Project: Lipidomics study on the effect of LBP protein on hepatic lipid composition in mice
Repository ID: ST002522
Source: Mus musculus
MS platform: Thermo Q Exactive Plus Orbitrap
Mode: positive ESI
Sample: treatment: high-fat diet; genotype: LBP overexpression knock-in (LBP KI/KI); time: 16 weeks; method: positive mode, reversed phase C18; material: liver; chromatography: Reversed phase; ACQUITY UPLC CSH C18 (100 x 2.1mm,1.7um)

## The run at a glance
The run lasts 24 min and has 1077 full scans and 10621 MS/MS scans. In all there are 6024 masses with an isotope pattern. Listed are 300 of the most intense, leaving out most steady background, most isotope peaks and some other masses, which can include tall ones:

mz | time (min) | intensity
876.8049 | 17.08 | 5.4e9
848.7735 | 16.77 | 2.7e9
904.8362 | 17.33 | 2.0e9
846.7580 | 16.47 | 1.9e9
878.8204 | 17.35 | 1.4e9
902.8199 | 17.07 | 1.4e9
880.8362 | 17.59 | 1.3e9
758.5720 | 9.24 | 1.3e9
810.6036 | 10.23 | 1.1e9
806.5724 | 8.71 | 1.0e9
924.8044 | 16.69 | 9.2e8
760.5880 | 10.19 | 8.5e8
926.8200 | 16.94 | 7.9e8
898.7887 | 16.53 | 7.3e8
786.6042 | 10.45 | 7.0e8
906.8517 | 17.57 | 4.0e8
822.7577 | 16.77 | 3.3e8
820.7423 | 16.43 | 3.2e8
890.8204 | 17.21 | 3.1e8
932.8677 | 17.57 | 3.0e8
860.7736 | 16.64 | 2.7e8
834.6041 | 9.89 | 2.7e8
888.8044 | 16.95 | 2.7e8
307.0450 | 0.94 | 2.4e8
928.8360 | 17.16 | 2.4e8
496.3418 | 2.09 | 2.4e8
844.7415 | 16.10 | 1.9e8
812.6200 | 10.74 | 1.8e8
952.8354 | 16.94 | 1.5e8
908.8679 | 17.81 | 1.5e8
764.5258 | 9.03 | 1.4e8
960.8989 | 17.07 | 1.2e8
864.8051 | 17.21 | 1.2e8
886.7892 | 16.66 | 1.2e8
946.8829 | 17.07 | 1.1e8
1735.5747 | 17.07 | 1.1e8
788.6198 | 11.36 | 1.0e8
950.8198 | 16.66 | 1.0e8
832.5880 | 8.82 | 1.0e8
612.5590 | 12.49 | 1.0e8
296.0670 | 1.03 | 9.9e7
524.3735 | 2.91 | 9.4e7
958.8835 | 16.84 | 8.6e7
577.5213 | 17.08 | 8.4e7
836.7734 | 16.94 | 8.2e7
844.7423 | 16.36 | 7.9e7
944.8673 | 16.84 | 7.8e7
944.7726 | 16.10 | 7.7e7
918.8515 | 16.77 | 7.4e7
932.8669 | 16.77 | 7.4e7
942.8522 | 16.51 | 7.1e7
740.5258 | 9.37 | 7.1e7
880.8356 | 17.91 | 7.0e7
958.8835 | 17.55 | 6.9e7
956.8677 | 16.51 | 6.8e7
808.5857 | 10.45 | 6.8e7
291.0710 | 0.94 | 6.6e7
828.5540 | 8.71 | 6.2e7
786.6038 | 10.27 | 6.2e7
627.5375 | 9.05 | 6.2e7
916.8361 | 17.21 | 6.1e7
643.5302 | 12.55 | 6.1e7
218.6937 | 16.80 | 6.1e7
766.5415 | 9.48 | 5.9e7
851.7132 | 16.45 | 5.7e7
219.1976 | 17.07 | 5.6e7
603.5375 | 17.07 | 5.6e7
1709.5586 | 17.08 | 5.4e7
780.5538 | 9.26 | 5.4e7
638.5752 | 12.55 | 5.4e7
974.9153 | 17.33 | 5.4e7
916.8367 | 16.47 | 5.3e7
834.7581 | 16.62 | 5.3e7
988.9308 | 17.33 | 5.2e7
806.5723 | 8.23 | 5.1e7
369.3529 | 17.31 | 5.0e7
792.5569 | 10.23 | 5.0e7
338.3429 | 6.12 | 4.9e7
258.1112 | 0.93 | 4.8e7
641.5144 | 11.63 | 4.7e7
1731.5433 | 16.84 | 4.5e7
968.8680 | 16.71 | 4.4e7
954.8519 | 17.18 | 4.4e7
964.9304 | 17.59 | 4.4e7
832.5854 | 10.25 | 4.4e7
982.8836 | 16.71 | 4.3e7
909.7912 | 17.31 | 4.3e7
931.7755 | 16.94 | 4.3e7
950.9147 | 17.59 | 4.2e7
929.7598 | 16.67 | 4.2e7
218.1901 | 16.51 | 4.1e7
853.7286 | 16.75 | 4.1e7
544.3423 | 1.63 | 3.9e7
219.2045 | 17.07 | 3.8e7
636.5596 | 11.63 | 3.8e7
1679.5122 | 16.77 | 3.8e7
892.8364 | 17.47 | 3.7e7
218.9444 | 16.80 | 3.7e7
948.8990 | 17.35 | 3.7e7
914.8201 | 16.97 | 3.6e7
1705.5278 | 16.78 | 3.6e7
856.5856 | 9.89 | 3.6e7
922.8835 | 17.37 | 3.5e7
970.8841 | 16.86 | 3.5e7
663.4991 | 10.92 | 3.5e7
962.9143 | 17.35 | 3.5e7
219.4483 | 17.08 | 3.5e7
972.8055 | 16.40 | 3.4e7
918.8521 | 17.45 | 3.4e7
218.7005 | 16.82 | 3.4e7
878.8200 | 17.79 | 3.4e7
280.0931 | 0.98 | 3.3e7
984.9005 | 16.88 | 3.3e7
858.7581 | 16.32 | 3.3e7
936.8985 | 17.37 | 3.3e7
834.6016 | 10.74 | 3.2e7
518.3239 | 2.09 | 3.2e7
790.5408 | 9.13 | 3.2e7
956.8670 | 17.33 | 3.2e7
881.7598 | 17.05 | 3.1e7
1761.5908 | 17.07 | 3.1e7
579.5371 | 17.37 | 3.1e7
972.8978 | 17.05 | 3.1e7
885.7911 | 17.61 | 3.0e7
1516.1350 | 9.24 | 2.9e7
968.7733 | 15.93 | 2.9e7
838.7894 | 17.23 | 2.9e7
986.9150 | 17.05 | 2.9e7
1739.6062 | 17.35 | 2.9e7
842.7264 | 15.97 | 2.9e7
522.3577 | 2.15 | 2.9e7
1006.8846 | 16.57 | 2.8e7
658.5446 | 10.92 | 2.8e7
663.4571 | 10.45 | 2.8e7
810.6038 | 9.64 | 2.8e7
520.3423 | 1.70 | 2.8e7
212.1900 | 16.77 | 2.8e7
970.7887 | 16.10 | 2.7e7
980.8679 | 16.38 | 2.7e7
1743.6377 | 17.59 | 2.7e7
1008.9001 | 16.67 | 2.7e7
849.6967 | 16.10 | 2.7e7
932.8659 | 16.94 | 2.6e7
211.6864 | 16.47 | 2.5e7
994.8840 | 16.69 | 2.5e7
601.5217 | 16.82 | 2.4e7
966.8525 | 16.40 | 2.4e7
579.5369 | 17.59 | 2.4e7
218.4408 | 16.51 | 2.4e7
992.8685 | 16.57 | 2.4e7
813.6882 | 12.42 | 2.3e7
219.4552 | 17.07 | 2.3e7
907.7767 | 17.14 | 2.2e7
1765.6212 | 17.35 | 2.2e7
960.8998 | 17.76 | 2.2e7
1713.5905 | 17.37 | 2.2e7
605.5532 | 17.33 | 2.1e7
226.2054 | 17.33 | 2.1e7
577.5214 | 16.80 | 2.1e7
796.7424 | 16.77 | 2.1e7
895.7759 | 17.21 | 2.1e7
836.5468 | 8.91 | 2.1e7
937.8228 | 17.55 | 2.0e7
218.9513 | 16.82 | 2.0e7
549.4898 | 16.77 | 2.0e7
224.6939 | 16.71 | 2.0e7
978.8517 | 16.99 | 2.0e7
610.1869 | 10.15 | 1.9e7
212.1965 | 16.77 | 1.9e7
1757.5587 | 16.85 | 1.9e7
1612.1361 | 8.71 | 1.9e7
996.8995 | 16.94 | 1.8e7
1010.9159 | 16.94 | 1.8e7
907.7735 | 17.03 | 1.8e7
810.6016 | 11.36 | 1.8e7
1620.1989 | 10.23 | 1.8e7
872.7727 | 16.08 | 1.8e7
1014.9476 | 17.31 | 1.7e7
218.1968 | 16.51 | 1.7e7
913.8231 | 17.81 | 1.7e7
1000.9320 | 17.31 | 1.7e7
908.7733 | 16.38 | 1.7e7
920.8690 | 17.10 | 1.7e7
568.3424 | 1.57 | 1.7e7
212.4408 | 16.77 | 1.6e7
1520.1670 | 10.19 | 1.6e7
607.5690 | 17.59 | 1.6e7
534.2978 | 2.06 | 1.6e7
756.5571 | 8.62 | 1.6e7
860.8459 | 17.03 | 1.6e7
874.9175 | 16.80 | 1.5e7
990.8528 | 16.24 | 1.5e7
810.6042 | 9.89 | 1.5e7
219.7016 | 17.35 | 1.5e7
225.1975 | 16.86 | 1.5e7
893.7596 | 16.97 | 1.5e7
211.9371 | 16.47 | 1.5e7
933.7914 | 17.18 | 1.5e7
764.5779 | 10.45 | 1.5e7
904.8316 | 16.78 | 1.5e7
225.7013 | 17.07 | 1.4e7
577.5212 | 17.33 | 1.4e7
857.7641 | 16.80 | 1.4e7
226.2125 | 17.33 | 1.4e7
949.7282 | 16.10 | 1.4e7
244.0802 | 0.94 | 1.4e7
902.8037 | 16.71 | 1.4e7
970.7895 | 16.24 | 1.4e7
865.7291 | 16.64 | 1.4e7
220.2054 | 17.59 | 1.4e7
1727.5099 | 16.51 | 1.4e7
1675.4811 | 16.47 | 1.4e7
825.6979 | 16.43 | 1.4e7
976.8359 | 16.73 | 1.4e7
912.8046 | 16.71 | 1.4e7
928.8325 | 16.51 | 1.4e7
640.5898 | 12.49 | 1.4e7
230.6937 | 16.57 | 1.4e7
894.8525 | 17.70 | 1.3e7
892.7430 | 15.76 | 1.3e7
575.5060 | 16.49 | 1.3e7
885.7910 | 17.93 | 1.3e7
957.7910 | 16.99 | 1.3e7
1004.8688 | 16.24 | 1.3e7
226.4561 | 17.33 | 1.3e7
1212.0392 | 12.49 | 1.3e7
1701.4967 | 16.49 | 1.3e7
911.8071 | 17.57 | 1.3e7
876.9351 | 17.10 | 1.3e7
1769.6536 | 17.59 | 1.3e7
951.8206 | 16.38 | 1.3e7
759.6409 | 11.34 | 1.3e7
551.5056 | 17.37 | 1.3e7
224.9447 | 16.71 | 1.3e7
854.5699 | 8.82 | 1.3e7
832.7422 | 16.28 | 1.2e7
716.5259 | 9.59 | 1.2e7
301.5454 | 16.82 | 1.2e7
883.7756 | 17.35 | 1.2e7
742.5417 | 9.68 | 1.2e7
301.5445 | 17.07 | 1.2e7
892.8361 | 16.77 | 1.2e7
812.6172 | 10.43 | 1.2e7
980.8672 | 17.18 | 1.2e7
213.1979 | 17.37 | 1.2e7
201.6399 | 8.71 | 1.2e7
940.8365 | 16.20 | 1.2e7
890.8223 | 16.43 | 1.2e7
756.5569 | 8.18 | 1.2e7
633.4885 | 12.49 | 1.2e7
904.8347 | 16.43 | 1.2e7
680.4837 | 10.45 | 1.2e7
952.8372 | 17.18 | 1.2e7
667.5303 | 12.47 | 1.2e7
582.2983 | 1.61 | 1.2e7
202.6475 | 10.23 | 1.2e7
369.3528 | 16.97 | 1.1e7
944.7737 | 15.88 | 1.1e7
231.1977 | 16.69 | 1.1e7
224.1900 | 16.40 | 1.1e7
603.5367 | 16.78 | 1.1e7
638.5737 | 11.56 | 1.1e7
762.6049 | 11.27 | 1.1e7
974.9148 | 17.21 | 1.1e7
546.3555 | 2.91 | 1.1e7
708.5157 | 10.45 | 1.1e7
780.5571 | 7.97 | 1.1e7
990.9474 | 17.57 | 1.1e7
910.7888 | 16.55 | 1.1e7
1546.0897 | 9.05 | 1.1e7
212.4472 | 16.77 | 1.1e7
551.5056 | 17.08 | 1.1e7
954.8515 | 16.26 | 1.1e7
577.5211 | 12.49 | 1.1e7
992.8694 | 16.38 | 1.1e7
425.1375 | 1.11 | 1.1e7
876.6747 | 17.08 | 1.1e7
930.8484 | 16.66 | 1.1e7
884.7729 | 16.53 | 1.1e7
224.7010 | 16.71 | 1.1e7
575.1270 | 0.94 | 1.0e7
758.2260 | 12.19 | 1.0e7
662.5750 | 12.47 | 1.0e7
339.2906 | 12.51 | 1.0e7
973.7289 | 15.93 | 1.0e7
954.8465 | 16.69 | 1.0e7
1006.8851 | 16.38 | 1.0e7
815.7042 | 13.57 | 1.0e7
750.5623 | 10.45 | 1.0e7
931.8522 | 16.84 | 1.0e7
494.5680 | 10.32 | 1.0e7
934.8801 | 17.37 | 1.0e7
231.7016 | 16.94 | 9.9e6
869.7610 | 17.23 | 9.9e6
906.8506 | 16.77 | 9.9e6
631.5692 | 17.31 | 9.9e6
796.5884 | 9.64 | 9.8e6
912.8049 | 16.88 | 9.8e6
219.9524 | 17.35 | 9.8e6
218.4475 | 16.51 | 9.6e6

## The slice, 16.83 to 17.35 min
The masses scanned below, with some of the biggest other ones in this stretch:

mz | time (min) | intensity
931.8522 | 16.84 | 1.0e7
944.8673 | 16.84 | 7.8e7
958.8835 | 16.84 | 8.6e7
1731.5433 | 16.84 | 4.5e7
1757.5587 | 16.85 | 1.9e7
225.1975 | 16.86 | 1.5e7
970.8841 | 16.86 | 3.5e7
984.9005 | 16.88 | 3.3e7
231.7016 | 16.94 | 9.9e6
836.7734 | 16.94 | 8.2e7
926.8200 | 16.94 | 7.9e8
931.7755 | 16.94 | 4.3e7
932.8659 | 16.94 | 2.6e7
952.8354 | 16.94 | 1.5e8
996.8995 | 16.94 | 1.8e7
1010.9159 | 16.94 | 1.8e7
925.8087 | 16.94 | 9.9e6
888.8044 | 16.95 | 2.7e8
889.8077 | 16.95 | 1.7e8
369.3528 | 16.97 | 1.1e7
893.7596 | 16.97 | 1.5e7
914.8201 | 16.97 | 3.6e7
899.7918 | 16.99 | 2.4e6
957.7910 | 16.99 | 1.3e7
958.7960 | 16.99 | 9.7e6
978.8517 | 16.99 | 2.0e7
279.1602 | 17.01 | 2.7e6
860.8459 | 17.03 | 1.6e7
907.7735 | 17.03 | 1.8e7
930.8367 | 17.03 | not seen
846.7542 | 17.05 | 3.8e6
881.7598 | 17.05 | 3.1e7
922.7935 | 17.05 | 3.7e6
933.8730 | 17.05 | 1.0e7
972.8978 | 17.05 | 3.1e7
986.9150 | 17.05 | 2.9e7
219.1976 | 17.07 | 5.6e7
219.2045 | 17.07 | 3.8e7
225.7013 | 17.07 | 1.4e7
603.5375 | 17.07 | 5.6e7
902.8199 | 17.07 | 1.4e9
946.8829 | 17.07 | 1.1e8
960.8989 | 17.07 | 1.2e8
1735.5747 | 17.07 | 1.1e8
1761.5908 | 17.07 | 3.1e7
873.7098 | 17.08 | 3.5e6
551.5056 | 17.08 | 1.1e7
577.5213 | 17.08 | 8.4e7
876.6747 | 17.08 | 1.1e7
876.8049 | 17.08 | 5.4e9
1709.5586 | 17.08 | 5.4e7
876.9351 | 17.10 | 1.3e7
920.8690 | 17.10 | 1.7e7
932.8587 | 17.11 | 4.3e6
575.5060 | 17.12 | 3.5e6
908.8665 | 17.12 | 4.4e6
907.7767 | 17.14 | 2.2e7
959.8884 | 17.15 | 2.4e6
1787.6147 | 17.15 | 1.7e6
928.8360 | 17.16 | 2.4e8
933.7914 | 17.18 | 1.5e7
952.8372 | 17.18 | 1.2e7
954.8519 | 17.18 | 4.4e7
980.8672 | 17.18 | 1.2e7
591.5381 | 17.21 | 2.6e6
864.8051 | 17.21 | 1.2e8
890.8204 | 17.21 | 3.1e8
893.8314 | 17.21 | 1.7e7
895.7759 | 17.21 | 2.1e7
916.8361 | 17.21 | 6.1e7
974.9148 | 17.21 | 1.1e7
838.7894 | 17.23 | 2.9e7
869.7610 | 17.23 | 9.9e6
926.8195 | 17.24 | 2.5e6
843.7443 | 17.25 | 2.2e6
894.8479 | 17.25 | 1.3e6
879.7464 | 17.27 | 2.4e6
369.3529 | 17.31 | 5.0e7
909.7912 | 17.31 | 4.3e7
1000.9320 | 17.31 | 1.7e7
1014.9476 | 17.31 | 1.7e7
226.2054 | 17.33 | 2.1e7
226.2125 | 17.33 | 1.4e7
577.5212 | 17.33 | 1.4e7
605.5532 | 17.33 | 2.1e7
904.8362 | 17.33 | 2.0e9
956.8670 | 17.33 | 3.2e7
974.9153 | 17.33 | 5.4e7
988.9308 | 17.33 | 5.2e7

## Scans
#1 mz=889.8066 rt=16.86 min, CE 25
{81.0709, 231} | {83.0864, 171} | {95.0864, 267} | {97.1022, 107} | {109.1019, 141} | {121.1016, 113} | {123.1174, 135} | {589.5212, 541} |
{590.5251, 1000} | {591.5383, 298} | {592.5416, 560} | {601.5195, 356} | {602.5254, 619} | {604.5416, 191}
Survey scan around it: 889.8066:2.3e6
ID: Ion formula C56H106NO6+; adduct and structure open. The selected precursor is its M+1 isotope peak.

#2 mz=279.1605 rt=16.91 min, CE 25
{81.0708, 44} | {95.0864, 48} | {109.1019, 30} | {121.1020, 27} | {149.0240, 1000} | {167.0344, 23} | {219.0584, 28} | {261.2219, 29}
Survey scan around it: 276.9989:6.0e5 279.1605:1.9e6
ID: Likely formula C16H22O4 ([M+H]+, ion C16H23O4+). Confidence 0.98. Likely class: Benzene and substituted derivatives.
Peak formulas, by exact mass:
  81.0708 = C6H9+ (loss of C10H14O4)
  95.0864 = C7H11+ (loss of C9H12O4)
  149.0240 = C8H5O3+ (loss of C8H18O)

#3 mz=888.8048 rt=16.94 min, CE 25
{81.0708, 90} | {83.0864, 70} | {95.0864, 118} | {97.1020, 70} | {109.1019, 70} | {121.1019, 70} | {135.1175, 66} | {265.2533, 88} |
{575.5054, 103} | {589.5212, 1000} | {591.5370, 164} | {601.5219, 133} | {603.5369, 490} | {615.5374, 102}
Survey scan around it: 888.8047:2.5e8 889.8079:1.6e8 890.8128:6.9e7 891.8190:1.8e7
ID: triacylglycerol; TG 53:3; C56H102O6; [M+NH4]+.
Peak formulas, by exact mass:
  81.0708 = C6H9+
  83.0864 = C6H11+
  95.0864 = C7H11+
  97.1020 = C7H13+
  109.1019 = C8H13+
  135.1175 = C10H15+
  601.5219 = C39H69O4+
  615.5374 = C40H71O4+

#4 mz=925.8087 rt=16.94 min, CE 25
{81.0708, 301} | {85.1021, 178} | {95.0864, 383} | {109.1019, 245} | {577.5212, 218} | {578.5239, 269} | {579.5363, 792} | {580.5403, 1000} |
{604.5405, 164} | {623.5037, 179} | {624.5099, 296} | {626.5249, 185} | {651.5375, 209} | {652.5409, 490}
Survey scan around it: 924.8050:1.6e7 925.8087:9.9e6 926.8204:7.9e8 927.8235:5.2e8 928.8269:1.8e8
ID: Ion formula C59H106NO6+; adduct and structure open. The selected precursor is its M+1 isotope peak.

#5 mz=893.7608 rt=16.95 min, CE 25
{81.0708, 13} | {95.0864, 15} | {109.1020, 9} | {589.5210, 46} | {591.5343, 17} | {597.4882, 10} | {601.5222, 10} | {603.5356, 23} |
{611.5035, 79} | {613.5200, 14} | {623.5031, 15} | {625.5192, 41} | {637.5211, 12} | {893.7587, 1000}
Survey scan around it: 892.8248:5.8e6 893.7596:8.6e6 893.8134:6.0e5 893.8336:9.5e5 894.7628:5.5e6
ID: Elutes with scan 3, and the two masses fit one molecule, C56H102O6, as [M+NH4]+ there and [M+Na]+ here. From this scan alone: Fragments with one fitting formula: 109.1020 C8H13+, 95.0864 C7H11+, 81.0708 C6H9+. No confident formula. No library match.

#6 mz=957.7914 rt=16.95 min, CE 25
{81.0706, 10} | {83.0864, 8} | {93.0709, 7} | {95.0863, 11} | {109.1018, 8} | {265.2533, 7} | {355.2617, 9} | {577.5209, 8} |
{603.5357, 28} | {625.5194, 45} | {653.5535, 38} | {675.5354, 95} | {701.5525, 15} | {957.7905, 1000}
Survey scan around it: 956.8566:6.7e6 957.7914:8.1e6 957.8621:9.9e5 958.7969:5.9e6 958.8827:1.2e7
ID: Likely formula C61H106O6 ([M+Na]+, ion C61H106NaO6+). Confidence 0.91. Likely class: Glycerolipids.
Peak formulas, by exact mass:
  81.0706 = C6H9+
  83.0864 = C6H11+
  93.0709 = C7H9+
  95.0863 = C7H11+
  109.1018 = C8H13+
  265.2533 = C16H34NaO+
  577.5209 = C35H70NaO4+
  603.5357 = C37H72NaO4+
  625.5194 = C39H70NaO4+
  675.5354 = C43H72NaO4+
  701.5525 = C45H74NaO4+
  957.7905 = C61H106NaO6+ precursor

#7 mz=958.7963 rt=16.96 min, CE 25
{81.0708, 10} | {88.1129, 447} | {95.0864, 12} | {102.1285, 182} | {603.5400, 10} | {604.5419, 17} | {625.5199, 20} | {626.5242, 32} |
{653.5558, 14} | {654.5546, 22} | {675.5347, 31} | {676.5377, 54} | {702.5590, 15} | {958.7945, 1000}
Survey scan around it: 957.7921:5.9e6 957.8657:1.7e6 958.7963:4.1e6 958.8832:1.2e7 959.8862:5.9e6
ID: Ion formula C61H106NaO6+; adduct and structure open. The selected precursor is its M+1 isotope peak. The spectrum may be mixed.

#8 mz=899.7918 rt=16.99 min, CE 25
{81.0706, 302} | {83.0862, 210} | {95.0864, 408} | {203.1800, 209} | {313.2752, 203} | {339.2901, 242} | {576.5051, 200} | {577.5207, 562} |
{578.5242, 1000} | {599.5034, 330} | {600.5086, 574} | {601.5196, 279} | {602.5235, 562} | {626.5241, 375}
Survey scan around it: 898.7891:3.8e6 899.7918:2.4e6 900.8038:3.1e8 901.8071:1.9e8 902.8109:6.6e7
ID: Ion formula C57H104NO6+; adduct and structure open. The selected precursor is its M+1 isotope peak.

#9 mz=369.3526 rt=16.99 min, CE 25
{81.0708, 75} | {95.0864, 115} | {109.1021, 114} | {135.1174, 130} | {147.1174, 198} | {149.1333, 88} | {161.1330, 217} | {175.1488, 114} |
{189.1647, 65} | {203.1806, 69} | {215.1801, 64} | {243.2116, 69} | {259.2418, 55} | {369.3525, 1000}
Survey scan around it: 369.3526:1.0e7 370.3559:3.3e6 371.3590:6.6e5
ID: Tentatively 5-beta-cholestan-3-beta,6-beta-diol, CC(C)CCCC(C)C1CCC2C3CC(O)C4CC(O)CCC4(C)C3CCC12C or a related isomer (C27H48O2, [M+H-2H2O]+). Confidence 0.68.
Peak formulas, by exact mass:
  81.0708 = C6H9+
  95.0864 = C7H11+
  109.1021 = C8H13+
  135.1174 = C10H15+
  147.1174 = C11H15+
  149.1333 = C11H17+
  161.1330 = C12H17+
  175.1488 = C13H19+ (loss of C14H26)
  189.1647 = C14H21+ (loss of C13H24)
  203.1806 = C15H23+ (loss of C12H22)
  369.3525 = C27H45+ precursor

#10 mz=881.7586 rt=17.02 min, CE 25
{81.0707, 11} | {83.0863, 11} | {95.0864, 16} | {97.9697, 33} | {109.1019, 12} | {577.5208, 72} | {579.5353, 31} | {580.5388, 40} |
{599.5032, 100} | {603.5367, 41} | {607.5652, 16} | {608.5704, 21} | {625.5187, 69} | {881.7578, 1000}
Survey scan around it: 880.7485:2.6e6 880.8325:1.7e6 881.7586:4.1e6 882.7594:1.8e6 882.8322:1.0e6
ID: Fragments with one fitting formula: 109.1019 C8H13+, 95.0864 C7H11+, 83.0863 C6H11+, 81.0707 C6H9+. No confident formula. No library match.

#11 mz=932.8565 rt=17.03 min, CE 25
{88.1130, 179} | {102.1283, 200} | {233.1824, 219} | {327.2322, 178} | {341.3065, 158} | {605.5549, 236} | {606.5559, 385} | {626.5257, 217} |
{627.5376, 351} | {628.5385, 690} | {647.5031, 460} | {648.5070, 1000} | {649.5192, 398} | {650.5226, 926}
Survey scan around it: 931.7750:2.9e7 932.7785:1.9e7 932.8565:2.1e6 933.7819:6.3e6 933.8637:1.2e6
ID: Best ion formula, uncertain: C59H112NO6+. The selected precursor is its M+2 isotope peak. The spectrum may be mixed.

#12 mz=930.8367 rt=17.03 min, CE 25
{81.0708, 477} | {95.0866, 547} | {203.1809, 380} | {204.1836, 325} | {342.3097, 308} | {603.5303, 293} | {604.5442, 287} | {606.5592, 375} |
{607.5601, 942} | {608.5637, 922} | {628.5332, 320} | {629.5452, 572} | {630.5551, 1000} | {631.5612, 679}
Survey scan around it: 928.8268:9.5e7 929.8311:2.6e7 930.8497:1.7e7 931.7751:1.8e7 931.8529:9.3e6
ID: Fragments with one fitting formula: 95.0866 C7H11+, 81.0708 C6H9+. No confident formula. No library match.

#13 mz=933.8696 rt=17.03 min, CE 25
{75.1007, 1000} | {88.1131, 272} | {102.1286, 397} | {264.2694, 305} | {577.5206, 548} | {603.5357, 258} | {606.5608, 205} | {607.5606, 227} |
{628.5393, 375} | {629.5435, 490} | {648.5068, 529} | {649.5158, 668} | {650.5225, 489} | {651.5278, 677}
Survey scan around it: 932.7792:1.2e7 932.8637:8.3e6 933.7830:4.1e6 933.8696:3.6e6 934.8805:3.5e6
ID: Best ion formula, uncertain: C59H114NO6+. The selected precursor is its M+1 isotope peak. The spectrum may be mixed.

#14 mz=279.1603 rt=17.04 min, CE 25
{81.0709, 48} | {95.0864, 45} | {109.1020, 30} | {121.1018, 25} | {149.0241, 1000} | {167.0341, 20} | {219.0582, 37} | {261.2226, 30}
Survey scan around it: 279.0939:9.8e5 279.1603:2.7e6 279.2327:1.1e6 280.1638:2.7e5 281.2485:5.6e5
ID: Likely formula C16H22O4 ([M+H]+, ion C16H23O4+). Confidence 0.97. Likely class: Benzene and substituted derivatives.
Peak formulas, by exact mass:
  81.0709 = C6H9+ (loss of C10H14O4)
  95.0864 = C7H11+ (loss of C9H12O4)
  149.0241 = C8H5O3+ (loss of C8H18O)

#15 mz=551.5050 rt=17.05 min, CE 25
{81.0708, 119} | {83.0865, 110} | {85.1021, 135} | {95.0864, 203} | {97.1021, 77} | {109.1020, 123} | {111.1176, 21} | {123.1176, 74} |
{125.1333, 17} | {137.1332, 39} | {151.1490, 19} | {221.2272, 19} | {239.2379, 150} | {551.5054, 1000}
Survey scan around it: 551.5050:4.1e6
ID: Ion formula C35H67O4+; adduct and structure open. Confidence 1.00. Likely class: Glycerolipids.
Peak formulas, by exact mass:
  81.0708 = C6H9+
  83.0865 = C6H11+
  85.1021 = C6H13+
  95.0864 = C7H11+
  97.1021 = C7H13+
  109.1020 = C8H13+
  111.1176 = C8H15+
  123.1176 = C9H15+
  125.1333 = C9H17+
  137.1332 = C10H17+
  151.1490 = C11H19+
  551.5054 = C35H67O4+ precursor

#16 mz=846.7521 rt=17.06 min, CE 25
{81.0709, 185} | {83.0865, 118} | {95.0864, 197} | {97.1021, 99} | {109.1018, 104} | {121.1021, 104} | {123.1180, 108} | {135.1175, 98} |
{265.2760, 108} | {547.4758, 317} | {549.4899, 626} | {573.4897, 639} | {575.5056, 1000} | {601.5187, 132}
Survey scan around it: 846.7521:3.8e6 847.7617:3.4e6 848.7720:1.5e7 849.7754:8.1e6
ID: Fragments with one fitting formula: 135.1175 C10H15+, 123.1180 C9H15+, 109.1018 C8H13+, 97.1021 C7H13+, 95.0864 C7H11+, 83.0865 C6H11+, 81.0709 C6H9+. No confident formula. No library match.

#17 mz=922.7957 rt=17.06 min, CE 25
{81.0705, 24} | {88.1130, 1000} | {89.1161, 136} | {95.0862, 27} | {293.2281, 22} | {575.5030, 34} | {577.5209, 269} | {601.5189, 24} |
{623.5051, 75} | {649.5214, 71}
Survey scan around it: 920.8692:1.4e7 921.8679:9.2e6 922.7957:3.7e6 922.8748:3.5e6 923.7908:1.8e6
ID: Ion formula C58H106NaO6+; adduct and structure open. The selected precursor is its M+1 isotope peak.

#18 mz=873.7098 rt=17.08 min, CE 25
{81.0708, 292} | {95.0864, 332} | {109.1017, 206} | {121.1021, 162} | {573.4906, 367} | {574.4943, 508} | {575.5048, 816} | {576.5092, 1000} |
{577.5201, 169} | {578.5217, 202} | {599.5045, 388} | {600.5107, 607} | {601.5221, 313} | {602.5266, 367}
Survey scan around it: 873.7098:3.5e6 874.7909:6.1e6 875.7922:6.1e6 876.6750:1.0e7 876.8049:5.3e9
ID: Fragments with one fitting formula: 109.1017 C8H13+, 95.0864 C7H11+, 81.0708 C6H9+. No confident formula. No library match.

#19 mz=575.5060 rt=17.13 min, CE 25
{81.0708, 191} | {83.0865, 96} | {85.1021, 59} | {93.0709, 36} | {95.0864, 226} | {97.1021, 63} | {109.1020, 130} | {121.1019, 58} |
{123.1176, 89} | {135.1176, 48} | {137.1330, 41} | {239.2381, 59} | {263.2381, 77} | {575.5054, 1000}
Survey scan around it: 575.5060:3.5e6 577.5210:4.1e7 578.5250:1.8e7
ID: Likely formula C37H68O5 ([M+H-H2O]+, ion C37H67O4+). Confidence 0.91.
Peak formulas, by exact mass:
  81.0708 = C6H9+
  83.0865 = C6H11+
  85.1021 = C6H13+
  93.0709 = C7H9+
  95.0864 = C7H11+
  97.1021 = C7H13+
  109.1020 = C8H13+
  123.1176 = C9H15+
  135.1176 = C10H15+
  137.1330 = C10H17+
  239.2381 = C16H31O+
  575.5054 = C37H67O4+ precursor

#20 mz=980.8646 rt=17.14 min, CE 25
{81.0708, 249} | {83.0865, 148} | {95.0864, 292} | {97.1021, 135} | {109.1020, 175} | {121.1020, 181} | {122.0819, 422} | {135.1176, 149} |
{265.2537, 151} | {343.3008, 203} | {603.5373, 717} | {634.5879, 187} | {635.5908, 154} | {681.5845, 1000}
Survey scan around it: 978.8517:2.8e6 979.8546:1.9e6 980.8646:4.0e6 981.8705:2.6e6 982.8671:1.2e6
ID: Ion formula C63H114NO6+; adduct and structure open.

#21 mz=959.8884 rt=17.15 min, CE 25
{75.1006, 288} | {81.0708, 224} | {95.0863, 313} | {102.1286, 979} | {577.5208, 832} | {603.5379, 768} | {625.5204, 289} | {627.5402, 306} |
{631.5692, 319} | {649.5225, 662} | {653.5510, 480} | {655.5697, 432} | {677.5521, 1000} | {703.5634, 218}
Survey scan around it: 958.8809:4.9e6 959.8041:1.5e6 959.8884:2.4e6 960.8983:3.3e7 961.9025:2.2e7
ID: Ion formula C61H116NO6+; adduct and structure open. The selected precursor is its M+1 isotope peak.

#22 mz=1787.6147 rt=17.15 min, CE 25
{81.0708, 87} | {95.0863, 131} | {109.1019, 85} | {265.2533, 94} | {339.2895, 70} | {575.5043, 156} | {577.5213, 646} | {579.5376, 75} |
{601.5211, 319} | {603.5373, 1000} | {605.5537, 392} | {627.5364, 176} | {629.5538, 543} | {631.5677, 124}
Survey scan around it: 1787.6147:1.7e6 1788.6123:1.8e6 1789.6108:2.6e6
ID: Best ion formula, uncertain: C114H212NO12+. This ion alone may not settle the call. Much of the strong signal is not assigned to this ion.

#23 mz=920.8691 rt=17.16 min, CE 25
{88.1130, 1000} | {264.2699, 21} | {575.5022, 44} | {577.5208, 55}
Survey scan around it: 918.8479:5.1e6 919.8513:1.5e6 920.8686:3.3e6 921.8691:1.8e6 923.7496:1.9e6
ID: Best ion formula, uncertain: C58H114NO6+. This scan alone may not settle the call. Confidence 0.78.

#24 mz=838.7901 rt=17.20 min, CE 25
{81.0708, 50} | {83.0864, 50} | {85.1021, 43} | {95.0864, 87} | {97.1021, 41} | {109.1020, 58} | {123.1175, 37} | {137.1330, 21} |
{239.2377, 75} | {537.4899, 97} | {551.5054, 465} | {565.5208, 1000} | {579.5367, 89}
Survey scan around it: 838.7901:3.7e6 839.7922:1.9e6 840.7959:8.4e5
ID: Level 3: TG 49:0 | C52H100O6 | [M+NH4]+. Sum composition; the individual chains are not resolved.
Peak formulas, by exact mass:
  81.0708 = C6H9+
  83.0864 = C6H11+
  85.1021 = C6H13+
  95.0864 = C7H11+
  97.1021 = C7H13+
  109.1020 = C8H13+

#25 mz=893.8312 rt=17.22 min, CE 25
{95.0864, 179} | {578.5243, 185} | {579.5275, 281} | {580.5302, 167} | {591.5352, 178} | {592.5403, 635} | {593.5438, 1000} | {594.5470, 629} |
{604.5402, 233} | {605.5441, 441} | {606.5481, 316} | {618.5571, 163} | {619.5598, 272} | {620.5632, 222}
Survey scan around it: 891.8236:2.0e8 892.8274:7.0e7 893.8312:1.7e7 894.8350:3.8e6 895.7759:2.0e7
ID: Ion formula C55H109N2O6+; adduct and structure open. This ion alone may not settle the call. Confidence 0.97.
Peak formulas, by exact mass:
  95.0864 = C7H11+
  591.5352 = C33H71N2O6+
  605.5441 = C38H71NO4+•
  619.5598 = C39H73NO4+•

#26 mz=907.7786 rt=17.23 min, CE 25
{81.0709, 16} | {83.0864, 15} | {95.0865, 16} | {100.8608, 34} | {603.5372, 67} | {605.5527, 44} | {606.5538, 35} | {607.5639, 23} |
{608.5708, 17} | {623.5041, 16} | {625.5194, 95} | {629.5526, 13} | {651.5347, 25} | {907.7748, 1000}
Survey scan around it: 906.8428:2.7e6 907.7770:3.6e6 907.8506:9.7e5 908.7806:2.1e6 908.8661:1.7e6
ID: Best ion formula, uncertain: C57H104NaO6+.
Peak formulas, by exact mass:
  81.0709 = C6H9+
  83.0864 = C6H11+
  95.0865 = C7H11+
  603.5372 = C37H72NaO4+
  605.5527 = C37H74NaO4+
  623.5041 = C39H68NaO4+
  625.5194 = C39H70NaO4+
  629.5526 = C39H74NaO4+
  907.7748 = C57H104NaO6+ precursor

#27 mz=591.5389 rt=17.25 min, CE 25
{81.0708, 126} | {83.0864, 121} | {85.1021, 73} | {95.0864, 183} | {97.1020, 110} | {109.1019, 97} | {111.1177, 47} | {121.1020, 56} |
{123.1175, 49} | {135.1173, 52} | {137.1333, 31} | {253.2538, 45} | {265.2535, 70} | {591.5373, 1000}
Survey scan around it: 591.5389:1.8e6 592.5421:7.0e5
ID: Ion formula C38H71O4+; adduct and structure open. Confidence 1.00. Likely class: Glycerolipids.
Peak formulas, by exact mass:
  81.0708 = C6H9+
  83.0864 = C6H11+
  85.1021 = C6H13+
  95.0864 = C7H11+
  97.1020 = C7H13+
  109.1019 = C8H13+
  111.1177 = C8H15+
  123.1175 = C9H15+
  135.1173 = C10H15+
  137.1333 = C10H17+
  253.2538 = C17H33O+
  591.5373 = C38H71O4+ precursor

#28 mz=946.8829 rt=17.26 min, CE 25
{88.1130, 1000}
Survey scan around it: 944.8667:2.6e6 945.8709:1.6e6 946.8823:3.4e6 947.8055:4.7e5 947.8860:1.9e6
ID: Best ion formula, uncertain: C60H116NO6+. Confidence 0.84. Likely class: Glycerolipids.

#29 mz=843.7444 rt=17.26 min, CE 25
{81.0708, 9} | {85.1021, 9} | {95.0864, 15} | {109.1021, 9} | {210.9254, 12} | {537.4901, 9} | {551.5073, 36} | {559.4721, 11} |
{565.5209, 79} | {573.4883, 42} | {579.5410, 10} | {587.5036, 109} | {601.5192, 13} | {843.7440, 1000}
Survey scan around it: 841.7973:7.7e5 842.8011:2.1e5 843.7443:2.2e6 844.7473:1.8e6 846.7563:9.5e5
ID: Comes out with scan 24, and the two masses fit one molecule, C52H100O6, as [M+NH4]+ there and [M+Na]+ here. The ion is then C52H100NaO6+.
Peak formulas, by exact mass:
  81.0708 = C6H9+
  85.1021 = C6H13+
  95.0864 = C7H11+
  109.1021 = C8H13+
  565.5209 = C34H70NaO4+
  573.4883 = C35H66NaO4+
  579.5410 = C37H71O4+
  587.5036 = C36H68NaO4+
  843.7440 = C52H100NaO6+ precursor

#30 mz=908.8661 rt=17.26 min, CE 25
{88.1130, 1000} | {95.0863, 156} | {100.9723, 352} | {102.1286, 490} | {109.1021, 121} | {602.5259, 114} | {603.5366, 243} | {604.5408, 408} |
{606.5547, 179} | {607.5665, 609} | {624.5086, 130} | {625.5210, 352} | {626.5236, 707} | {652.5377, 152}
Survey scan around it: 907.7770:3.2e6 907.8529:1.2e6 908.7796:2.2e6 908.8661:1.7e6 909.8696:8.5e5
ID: Ion formula C57H114NO6+; adduct and structure open. This scan alone may not settle the call. The spectrum may be mixed.

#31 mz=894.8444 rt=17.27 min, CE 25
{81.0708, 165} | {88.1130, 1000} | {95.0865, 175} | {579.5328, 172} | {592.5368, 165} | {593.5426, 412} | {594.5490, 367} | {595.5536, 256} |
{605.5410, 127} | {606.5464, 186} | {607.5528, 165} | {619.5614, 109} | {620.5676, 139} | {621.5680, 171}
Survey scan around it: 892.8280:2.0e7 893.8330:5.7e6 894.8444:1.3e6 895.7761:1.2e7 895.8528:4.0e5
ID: Ion formula C56H110NO6+; adduct and structure open. Confidence 0.98. Likely class: Glycerolipids. The selected precursor is its M+2 isotope peak.

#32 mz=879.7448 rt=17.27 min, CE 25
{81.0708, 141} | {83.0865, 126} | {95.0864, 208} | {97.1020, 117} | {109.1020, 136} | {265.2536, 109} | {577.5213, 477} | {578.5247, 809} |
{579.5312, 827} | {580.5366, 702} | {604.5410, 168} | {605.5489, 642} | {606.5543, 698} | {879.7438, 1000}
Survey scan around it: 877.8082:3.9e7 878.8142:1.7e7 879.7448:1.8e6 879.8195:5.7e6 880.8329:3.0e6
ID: Best ion formula, uncertain: C55H100NaO6+. The call may need more than this one scan. The spectrum may be mixed.

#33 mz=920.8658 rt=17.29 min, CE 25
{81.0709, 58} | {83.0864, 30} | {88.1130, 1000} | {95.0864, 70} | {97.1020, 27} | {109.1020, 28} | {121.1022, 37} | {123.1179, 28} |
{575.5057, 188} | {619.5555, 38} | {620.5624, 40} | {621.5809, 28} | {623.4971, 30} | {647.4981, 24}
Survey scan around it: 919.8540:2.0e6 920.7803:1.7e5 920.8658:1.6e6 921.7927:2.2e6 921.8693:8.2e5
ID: Best ion formula, uncertain: C58H114NO6+. Confidence 0.80.
Peak formulas, by exact mass:
  81.0709 = C6H9+
  95.0864 = C7H11+

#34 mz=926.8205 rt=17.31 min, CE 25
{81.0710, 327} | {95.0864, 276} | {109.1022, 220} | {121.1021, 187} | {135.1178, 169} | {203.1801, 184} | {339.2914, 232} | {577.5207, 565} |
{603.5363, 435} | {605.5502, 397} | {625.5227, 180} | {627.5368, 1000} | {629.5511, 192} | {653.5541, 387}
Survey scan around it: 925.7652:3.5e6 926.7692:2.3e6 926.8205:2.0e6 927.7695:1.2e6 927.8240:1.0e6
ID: Ion formula C59H108NO6+; adduct and structure open. The spectrum may be mixed.

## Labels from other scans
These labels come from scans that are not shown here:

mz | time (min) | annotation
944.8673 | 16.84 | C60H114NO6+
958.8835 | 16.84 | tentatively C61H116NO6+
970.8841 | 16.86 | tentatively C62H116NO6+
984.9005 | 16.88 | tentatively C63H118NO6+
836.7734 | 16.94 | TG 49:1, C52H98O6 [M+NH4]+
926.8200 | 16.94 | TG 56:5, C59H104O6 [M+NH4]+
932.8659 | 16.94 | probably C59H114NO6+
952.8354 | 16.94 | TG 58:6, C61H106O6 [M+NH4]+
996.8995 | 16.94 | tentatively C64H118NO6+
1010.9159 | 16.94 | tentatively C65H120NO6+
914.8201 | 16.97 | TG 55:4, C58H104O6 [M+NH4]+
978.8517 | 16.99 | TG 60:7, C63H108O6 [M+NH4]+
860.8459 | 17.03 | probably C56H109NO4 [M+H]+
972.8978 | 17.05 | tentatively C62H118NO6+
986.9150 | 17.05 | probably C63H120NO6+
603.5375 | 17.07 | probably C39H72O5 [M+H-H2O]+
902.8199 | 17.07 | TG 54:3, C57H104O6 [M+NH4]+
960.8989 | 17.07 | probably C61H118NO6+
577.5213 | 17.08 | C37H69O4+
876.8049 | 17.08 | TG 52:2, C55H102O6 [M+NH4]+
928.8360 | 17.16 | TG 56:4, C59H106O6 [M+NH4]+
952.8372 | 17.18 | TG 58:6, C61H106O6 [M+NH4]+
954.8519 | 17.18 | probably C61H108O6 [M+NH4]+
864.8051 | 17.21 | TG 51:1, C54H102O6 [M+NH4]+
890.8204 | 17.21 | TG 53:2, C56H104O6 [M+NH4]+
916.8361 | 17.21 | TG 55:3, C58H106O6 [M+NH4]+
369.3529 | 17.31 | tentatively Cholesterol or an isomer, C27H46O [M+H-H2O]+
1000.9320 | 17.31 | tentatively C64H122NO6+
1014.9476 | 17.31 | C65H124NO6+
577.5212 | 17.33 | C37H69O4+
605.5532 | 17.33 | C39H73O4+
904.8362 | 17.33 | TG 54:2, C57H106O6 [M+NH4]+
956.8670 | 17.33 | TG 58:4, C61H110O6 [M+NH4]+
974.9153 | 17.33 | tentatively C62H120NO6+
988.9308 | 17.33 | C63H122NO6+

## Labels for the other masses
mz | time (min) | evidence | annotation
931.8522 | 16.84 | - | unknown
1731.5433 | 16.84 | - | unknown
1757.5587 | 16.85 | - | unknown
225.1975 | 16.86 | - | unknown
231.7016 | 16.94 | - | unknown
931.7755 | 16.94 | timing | probably [M+Na]+ of the molecule that gives 926.8200 (TG 56:5)
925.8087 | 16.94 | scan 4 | perhaps an isotope peak of C59H106NO6+
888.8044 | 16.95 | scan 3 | TG 53:3, C56H102O6 [M+NH4]+
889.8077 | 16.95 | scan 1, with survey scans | probably an isotope peak of 888.8044
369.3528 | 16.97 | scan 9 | tentatively 5-beta-cholestan-3-beta,6-beta-diol or an isomer, C27H48O2 [M+H-2H2O]+
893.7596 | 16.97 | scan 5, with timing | probably [M+Na]+ of the molecule that gives 888.8044 (TG 53:3)
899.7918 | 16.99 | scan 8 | perhaps an isotope peak of C57H104NO6+
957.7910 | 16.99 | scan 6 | probably C61H106O6 [M+Na]+
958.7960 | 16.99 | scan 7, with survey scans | probably an isotope peak of 957.7910
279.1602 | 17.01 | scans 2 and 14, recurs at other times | probably C16H22O4 [M+H]+ (perhaps background, or a peak's tail)
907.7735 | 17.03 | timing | probably [M+Na]+ of the molecule that gives 902.8199 (TG 54:3)
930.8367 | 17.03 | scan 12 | unknown
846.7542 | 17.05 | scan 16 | unknown
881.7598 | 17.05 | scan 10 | unknown
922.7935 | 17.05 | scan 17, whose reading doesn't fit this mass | unknown
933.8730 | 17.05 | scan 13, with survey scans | probably an isotope peak of 932.8655
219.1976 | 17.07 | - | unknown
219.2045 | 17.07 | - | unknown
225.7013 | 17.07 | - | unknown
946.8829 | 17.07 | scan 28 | tentatively C60H116NO6+
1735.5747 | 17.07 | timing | probably [2M+NH4]+ of the molecule that gives 876.8049 (TG 52:2)
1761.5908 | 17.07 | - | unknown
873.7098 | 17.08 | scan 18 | unknown
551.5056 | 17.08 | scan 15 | C35H67O4+
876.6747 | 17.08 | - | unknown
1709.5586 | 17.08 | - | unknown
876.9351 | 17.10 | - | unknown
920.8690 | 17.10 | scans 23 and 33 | tentatively C58H114NO6+
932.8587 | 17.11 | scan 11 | perhaps an isotope peak of C59H112NO6+
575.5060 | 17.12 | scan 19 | probably C37H68O5 [M+H-H2O]+
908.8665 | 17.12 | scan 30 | probably C57H114NO6+ (the spectrum may be mixed)
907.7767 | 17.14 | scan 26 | tentatively C57H104NaO6+
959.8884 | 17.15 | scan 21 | perhaps an isotope peak of C61H116NO6+
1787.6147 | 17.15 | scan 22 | tentatively C114H212NO12+ (the spectrum may be mixed)
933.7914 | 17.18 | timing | probably [M+Na]+ of the molecule that gives 928.8360 (TG 56:4)
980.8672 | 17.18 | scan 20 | probably C63H114NO6+
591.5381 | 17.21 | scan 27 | C38H71O4+
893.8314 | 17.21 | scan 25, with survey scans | probably an isotope peak of 890.8204, and not the ion that its scan alone suggests
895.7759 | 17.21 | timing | probably [M+Na]+ of the molecule that gives 890.8204 (TG 53:2)
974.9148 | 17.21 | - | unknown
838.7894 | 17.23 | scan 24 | TG 49:0, C52H100O6 [M+NH4]+
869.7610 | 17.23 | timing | probably [M+Na]+ of the molecule that gives 864.8051 (TG 51:1)
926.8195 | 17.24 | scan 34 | probably C59H108NO6+ (the spectrum may be mixed)
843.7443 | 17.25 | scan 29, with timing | probably [M+Na]+ of the molecule that gives 838.7894 (TG 49:0)
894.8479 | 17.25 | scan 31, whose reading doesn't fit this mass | unknown
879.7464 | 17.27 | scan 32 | tentatively C55H100NaO6+ (the spectrum may be mixed)
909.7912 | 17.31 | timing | probably [M+Na]+ of the molecule that gives 904.8362 (TG 54:2)
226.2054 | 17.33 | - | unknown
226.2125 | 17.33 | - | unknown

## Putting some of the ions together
- At 16.94 min, 2 masses probably come from one molecule, TG 56:5 (C59H104O6): 926.8200 [M+NH4]+ and 931.7755 [M+Na]+.
- At 16.95 min, 2 masses probably come from one molecule, TG 53:3 (C56H102O6): 888.8044 [M+NH4]+ and 893.7596 [M+Na]+.
- At 17.07 min, 2 masses probably come from one molecule, TG 54:3 (C57H104O6): 902.8199 [M+NH4]+ and 907.7735 [M+Na]+.
- At 17.08 min, 2 masses probably come from one molecule, TG 52:2 (C55H102O6): 876.8049 [M+NH4]+ and 1735.5747 [2M+NH4]+.
- At 17.16 min, 2 masses probably come from one molecule, TG 56:4 (C59H106O6): 928.8360 [M+NH4]+ and 933.7914 [M+Na]+.
- At 17.21 min, 2 masses probably come from one molecule, TG 53:2 (C56H104O6): 890.8204 [M+NH4]+ and 895.7759 [M+Na]+.
- At 17.21 min, 2 masses probably come from one molecule, TG 51:1 (C54H102O6): 864.8051 [M+NH4]+ and 869.7610 [M+Na]+.
- At 17.23 min, 2 masses probably come from one molecule, TG 49:0 (C52H100O6): 838.7894 [M+NH4]+ and 843.7443 [M+Na]+.
- At 17.33 min, 2 masses probably come from one molecule, TG 54:2 (C57H106O6): 904.8362 [M+NH4]+ and 909.7912 [M+Na]+.